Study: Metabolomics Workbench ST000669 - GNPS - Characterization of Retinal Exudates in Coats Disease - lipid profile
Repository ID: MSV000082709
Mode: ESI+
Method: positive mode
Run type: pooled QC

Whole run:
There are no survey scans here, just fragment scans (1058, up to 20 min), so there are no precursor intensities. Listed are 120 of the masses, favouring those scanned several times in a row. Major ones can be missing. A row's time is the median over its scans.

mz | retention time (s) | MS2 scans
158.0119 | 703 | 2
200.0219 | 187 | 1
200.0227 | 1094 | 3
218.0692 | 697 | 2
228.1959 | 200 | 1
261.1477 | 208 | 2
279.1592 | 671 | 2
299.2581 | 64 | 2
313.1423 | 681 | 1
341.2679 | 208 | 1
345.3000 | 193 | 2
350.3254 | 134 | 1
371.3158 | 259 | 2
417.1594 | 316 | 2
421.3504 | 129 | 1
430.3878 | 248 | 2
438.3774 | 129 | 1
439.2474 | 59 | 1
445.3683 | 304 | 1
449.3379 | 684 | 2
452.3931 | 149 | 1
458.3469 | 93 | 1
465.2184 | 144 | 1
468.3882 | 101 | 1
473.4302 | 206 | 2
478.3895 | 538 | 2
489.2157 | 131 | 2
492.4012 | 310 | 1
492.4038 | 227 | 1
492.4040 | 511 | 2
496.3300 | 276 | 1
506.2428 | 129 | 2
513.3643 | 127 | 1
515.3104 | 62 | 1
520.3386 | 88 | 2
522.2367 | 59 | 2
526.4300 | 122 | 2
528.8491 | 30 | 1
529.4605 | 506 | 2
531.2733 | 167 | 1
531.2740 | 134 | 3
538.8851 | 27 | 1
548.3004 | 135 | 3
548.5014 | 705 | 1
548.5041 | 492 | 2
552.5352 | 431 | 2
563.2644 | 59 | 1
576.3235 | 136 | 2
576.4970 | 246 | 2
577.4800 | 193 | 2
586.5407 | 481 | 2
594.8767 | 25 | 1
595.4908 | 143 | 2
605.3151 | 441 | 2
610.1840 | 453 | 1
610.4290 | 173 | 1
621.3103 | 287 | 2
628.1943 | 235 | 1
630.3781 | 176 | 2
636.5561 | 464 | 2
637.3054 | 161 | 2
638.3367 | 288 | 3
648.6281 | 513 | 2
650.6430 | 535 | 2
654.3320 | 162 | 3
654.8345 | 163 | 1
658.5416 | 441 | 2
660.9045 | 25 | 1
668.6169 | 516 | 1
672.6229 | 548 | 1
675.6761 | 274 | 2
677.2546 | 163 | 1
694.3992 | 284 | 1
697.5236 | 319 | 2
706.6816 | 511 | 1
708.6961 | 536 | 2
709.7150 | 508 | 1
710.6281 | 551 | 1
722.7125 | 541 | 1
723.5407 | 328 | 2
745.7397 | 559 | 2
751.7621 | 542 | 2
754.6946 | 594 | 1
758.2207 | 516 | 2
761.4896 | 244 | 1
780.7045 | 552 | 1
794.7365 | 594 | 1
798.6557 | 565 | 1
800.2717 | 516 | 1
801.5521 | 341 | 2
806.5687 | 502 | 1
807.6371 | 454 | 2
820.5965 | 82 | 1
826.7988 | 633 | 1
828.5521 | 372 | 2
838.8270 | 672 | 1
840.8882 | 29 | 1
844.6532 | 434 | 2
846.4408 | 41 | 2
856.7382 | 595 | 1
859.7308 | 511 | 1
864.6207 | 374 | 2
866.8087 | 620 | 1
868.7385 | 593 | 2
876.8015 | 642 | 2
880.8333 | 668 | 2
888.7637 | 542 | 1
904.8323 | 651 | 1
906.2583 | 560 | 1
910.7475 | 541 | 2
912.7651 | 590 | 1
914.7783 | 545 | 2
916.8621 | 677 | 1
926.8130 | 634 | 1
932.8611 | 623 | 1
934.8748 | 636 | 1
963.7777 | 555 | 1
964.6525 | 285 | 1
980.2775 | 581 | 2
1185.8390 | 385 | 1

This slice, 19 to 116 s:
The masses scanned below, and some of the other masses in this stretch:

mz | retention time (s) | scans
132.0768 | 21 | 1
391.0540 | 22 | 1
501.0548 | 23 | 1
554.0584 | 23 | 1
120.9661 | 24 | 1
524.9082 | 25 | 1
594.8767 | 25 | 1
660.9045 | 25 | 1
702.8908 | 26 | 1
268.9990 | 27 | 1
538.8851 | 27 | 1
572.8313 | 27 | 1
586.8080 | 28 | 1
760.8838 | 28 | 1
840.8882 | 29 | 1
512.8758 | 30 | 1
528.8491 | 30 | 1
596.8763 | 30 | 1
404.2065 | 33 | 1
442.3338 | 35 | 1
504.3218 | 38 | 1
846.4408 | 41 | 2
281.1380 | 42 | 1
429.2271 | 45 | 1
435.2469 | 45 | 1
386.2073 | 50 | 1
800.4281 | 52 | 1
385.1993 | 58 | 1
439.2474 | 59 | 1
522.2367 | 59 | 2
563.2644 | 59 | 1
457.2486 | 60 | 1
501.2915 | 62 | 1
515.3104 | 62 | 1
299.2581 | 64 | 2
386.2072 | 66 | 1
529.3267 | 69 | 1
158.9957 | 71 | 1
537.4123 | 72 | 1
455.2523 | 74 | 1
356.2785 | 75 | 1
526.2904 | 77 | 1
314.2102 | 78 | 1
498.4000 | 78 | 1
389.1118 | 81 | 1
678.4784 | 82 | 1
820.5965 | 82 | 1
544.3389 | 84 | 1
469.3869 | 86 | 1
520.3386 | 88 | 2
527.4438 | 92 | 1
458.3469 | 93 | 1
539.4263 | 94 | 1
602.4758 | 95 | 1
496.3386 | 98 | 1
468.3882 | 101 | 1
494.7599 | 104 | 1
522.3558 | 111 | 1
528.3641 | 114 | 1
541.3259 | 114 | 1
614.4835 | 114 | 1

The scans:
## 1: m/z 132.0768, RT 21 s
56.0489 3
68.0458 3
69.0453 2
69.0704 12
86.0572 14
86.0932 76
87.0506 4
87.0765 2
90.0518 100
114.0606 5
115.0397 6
Low-mass fragments fit 69.0704 C5H9+. Formula: undetermined. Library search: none.

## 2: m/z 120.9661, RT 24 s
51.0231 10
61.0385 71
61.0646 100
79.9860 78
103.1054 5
Formula: undetermined. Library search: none.

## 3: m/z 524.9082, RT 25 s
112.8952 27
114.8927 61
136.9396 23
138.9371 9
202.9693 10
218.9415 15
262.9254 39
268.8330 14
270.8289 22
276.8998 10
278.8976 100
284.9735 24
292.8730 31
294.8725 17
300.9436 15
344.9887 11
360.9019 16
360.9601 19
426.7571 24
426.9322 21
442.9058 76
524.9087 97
Reads as inorganic or metal-containing ion. Estimated probability 0.80.

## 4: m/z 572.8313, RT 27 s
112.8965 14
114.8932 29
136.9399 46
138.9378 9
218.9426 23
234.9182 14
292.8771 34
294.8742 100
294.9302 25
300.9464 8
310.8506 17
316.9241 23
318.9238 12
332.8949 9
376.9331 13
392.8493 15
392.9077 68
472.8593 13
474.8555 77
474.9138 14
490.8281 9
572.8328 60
Reads as inorganic or metal-containing ion. Estimated probability 0.80.

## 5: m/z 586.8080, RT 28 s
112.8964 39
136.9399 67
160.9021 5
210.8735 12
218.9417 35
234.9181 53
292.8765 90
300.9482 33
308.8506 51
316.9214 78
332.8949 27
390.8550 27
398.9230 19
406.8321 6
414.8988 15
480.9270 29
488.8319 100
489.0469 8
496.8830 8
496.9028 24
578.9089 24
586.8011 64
Reads as inorganic or metal-containing ion. Estimated probability 0.80.

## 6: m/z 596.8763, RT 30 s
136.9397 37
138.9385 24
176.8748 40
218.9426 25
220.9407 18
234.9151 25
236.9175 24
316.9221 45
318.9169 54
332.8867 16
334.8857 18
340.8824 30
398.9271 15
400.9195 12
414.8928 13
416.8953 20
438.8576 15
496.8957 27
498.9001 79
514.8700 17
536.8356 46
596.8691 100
Reads as inorganic or metal-containing ion. Estimated probability 0.80.

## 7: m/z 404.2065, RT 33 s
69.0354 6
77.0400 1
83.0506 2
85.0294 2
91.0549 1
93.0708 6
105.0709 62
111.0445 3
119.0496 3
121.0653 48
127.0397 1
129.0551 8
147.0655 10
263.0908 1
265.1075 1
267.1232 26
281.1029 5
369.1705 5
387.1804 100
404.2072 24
Likely formula C22H26O6 ([M+NH4]+, ion C22H30NO6+). Estimated probability 0.99.
Peak assignments: 93.0708 C7H9+; 105.0709 C8H9+; 121.0653 C8H9O+; 129.0551 C6H9O3+; 147.0655 C6H11O4+; 267.1232 C14H19O5+; 281.1029 C14H17O6+; 369.1705 C22H25O5+ loss of H2O + NH3; 387.1804 C22H27O6+ loss of NH3; 404.2072 C22H30NO6+ (precursor)
Candidates for C22H26O6 [M+NH4]+, with the chance of each: Cc1ccc(C2OC3COC(c4ccc(C)cc4)OC3C(C(O)CO)O2)cc1: 0.47; Cc1cccc(C2OC3COC(c4cccc(C)c4)OC3C(C(O)CO)O2)c1: 0.06; Cc1ccccc1C1OC2COC(c3ccccc3C)OC2C(C(O)CO)O1: 0.05; Cc1ccc(C2OCC(C3OC(c4ccc(C)cc4)OC3C(O)CO)O2)cc1: 0.04; something else: 0.38

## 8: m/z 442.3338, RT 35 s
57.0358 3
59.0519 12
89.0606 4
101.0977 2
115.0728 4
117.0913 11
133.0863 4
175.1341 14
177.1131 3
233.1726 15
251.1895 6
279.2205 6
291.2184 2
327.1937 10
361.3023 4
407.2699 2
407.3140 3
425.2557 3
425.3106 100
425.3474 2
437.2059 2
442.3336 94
Ranked ion formulas (unconfirmed): C25H48NO3S+ 0.65. If C25H48NO3S+: assigned ions: 425.3106 C25H45O3S+, 175.1341 C9H19O3+, 117.0913 C6H13O2+. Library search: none.

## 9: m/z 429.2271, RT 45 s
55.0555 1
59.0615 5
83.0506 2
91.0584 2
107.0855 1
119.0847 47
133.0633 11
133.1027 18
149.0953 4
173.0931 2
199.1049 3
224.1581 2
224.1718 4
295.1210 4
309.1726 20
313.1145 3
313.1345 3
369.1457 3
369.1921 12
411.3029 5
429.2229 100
Low-mass fragments fit 59.0615 C2H7N2+. Formula: undetermined. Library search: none. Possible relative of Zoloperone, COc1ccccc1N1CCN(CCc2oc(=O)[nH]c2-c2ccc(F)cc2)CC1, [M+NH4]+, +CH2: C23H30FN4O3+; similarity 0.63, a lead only.

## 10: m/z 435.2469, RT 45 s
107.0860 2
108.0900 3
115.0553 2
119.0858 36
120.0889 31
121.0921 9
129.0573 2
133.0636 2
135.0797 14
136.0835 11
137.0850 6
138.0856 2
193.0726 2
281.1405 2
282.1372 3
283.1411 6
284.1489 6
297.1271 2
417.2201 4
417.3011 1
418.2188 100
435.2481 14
Precursor loses NH3 to 418.2188. Low-mass fragments fit 119.0858 C9H11+. Formula: undetermined. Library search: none.

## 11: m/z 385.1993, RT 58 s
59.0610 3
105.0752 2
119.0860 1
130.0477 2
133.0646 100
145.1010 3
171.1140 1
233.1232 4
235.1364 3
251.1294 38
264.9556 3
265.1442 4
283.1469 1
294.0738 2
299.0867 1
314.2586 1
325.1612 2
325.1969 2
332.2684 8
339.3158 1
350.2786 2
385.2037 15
Likely formula C23H28O5 ([M+H]+, ion C23H29O5+). Estimated probability 0.84.
Peak assignments: 133.0646 C9H9O+; 251.1294 C14H19O4+; 385.2037 C23H29O5+ (precursor)

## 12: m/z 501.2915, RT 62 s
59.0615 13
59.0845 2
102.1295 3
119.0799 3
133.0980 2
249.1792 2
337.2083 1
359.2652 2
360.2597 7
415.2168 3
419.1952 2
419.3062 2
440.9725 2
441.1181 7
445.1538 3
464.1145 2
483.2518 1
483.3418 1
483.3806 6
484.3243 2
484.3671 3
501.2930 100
Low-mass fragments fit 59.0845 C4H11+, 59.0615 C2H7N2+. Formula: undetermined. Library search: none.

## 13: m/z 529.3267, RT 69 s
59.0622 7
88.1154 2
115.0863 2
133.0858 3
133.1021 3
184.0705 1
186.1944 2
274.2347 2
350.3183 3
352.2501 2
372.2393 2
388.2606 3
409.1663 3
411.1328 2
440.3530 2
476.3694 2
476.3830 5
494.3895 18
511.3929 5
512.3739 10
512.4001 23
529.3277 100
Low-mass fragments fit 133.1021 C10H13+, 115.0863 C5H11N2O+. Formula: undetermined. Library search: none.

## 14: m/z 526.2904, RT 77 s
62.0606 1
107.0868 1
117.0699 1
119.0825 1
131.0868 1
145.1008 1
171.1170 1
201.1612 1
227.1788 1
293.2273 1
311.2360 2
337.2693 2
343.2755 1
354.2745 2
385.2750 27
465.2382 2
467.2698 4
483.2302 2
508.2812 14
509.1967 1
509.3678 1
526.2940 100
Fragments are those of a lysophosphatidylethanolamine. Mass fits LPE 22:6, C27H44NO7P, as [M+H]+.
Peak assignments: 385.2750 C25H37O3+; 465.2382 C25H38O6P+ loss of C2H7NO; 508.2812 C27H43NO6P+ loss of H2O; 526.2940 C27H45NO7P+ (precursor)

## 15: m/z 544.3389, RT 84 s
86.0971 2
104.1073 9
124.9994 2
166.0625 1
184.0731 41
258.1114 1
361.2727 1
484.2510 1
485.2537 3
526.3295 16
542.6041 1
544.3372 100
Fragments are those of a lysophosphatidylcholine. Mass fits LPC 20:4, C28H50NO7P, as [M+H]+. The chain is known only by its carbons and double bonds.
Peak assignments: 86.0971 C5H12N+; 104.1073 C5H14NO+; 124.9994 C2H6O4P+; 184.0731 C5H15NO4P+; 526.3295 C28H49NO6P+ loss of H2O; 544.3372 C28H51NO7P+ (precursor)

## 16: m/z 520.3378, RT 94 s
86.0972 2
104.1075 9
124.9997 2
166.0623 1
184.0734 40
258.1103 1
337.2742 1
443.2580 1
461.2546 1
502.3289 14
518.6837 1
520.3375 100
[M+H]+ of LPC 18:2, C26H50NO7P (rule-based lipid annotation). The chain is known only by its carbons and double bonds.
Peak assignments: 104.1075 C5H14NO+; 124.9997 C2H6O4P+; 184.0734 C5H15NO4P+; 502.3289 C26H49NO6P+ loss of H2O; 520.3375 C26H51NO7P+ (precursor)

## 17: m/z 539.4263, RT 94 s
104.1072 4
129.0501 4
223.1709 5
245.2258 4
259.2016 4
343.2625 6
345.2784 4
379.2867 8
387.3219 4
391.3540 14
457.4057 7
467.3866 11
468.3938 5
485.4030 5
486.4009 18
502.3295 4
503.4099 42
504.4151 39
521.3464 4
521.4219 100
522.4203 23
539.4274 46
Likely formula C32H58O6 ([M+H]+, ion C32H59O6+). Estimated probability 0.71.
Peak assignments: 379.2867 C23H39O4+; 391.3540 C26H47O2+; 457.4057 C31H53O2+; 467.3866 C32H51O2+; 503.4099 C32H55O4+ loss of 2 H2O; 504.4151 C32H56O4+•; 521.4219 C32H57O5+ loss of H2O; 539.4274 C32H59O6+ (precursor)
Candidates for C32H58O6 [M+H]+, with the chance of each: 13,20-dioxodotriacontanedioic acid, O=C(O)CCCCCCCCCCCC(=O)CCCCCCC(=O)CCCCCCCCCCCC(=O)O: 0.11; something else: 0.89

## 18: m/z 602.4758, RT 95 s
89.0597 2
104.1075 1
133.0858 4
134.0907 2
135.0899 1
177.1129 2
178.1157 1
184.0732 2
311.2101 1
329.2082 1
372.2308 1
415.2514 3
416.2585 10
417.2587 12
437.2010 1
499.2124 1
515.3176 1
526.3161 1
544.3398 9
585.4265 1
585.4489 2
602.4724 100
Precursor loses NH3 to 585.4489. Low-mass fragments fit 104.1075 C5H14NO+, 89.0597 C4H9O2+. Formula: undetermined. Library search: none.

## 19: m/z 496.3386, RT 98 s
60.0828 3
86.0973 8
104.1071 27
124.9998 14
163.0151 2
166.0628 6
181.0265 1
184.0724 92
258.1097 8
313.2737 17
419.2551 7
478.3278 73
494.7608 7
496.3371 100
Lipid: LPC 16:0 (C24H50NO7P, [M+H]+). The spectrum gives chain length, not branching or attachment site.
Peak assignments: 86.0973 C5H12N+; 104.1071 C5H14NO+; 124.9998 C2H6O4P+; 166.0628 C5H13NO3P+; 184.0724 C5H15NO4P+; 258.1097 C8H21NO6P+; 313.2737 C19H37O3+; 419.2551 C21H40O6P+; 478.3278 C24H49NO6P+ loss of H2O; 496.3371 C24H51NO7P+ (precursor)

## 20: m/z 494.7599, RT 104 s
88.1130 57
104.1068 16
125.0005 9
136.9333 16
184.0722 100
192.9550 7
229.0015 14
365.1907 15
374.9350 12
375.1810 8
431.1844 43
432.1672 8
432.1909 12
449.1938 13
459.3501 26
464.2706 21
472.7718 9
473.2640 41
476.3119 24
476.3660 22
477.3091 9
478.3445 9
Low-mass fragments fit 104.1068 C5H14NO+, 88.1130 C5H14N+. Formula: undetermined. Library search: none.

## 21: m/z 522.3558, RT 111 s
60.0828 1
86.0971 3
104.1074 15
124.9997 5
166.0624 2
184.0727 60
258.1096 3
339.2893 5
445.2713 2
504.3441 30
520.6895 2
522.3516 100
Lipid: LPC 18:1 (C26H52NO7P, [M+H]+). Double-bond position and branching are not determined.
Peak assignments: 86.0971 C5H12N+; 104.1074 C5H14NO+; 124.9997 C2H6O4P+; 184.0727 C5H15NO4P+; 258.1096 C8H21NO6P+; 339.2893 C21H39O3+; 504.3441 C26H51NO6P+ loss of H2O; 522.3516 C26H53NO7P+ (precursor)

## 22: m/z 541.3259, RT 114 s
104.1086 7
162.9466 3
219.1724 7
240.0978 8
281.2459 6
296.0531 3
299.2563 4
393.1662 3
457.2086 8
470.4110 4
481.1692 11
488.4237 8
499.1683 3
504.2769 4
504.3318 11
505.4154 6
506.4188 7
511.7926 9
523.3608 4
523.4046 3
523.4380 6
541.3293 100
Formula: undetermined. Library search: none.

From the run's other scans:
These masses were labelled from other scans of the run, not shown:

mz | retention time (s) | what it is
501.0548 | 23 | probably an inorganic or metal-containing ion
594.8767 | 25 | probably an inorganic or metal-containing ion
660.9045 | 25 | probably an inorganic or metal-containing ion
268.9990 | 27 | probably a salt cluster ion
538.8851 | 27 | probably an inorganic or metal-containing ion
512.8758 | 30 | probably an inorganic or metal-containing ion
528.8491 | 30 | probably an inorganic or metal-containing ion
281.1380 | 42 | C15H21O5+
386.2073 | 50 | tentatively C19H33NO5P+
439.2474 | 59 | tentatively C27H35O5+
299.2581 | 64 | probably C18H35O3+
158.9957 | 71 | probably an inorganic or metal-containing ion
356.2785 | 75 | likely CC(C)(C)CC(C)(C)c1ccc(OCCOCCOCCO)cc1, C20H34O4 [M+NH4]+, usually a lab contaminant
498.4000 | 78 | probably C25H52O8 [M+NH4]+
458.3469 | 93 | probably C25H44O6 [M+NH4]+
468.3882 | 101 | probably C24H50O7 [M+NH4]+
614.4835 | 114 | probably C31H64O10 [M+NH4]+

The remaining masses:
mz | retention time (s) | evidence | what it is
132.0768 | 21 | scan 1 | unknown
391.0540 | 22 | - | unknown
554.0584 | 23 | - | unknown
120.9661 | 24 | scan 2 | unknown
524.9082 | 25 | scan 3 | probably an inorganic or metal-containing ion
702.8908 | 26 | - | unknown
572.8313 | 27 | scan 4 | probably an inorganic or metal-containing ion
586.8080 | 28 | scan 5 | probably an inorganic or metal-containing ion
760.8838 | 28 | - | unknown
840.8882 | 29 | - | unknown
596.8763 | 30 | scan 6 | probably an inorganic or metal-containing ion
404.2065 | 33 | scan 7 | probably C22H26O6 [M+NH4]+
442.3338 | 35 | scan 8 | unknown
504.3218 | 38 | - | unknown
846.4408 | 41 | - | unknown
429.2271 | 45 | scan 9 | unknown
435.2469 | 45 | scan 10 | unknown
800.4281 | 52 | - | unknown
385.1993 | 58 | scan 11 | probably C23H28O5 [M+H]+
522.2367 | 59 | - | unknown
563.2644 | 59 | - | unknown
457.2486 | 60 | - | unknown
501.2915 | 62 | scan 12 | unknown
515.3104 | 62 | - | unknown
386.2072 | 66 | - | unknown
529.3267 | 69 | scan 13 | unknown
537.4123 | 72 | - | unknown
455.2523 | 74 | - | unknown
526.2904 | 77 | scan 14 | LPE 22:6, C27H44NO7P [M+H]+
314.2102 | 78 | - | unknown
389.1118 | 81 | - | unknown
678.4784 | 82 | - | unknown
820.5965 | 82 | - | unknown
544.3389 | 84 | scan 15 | LPC 20:4, C28H50NO7P [M+H]+
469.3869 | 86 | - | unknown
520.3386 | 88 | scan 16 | LPC 18:2, C26H50NO7P [M+H]+
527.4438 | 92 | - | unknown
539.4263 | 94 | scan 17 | probably C32H58O6 [M+H]+
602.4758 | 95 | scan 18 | unknown
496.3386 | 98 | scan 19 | LPC 16:0, C24H50NO7P [M+H]+
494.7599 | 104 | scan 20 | unknown
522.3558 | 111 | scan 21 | LPC 18:1, C26H52NO7P [M+H]+
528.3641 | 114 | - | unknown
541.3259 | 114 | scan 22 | unknown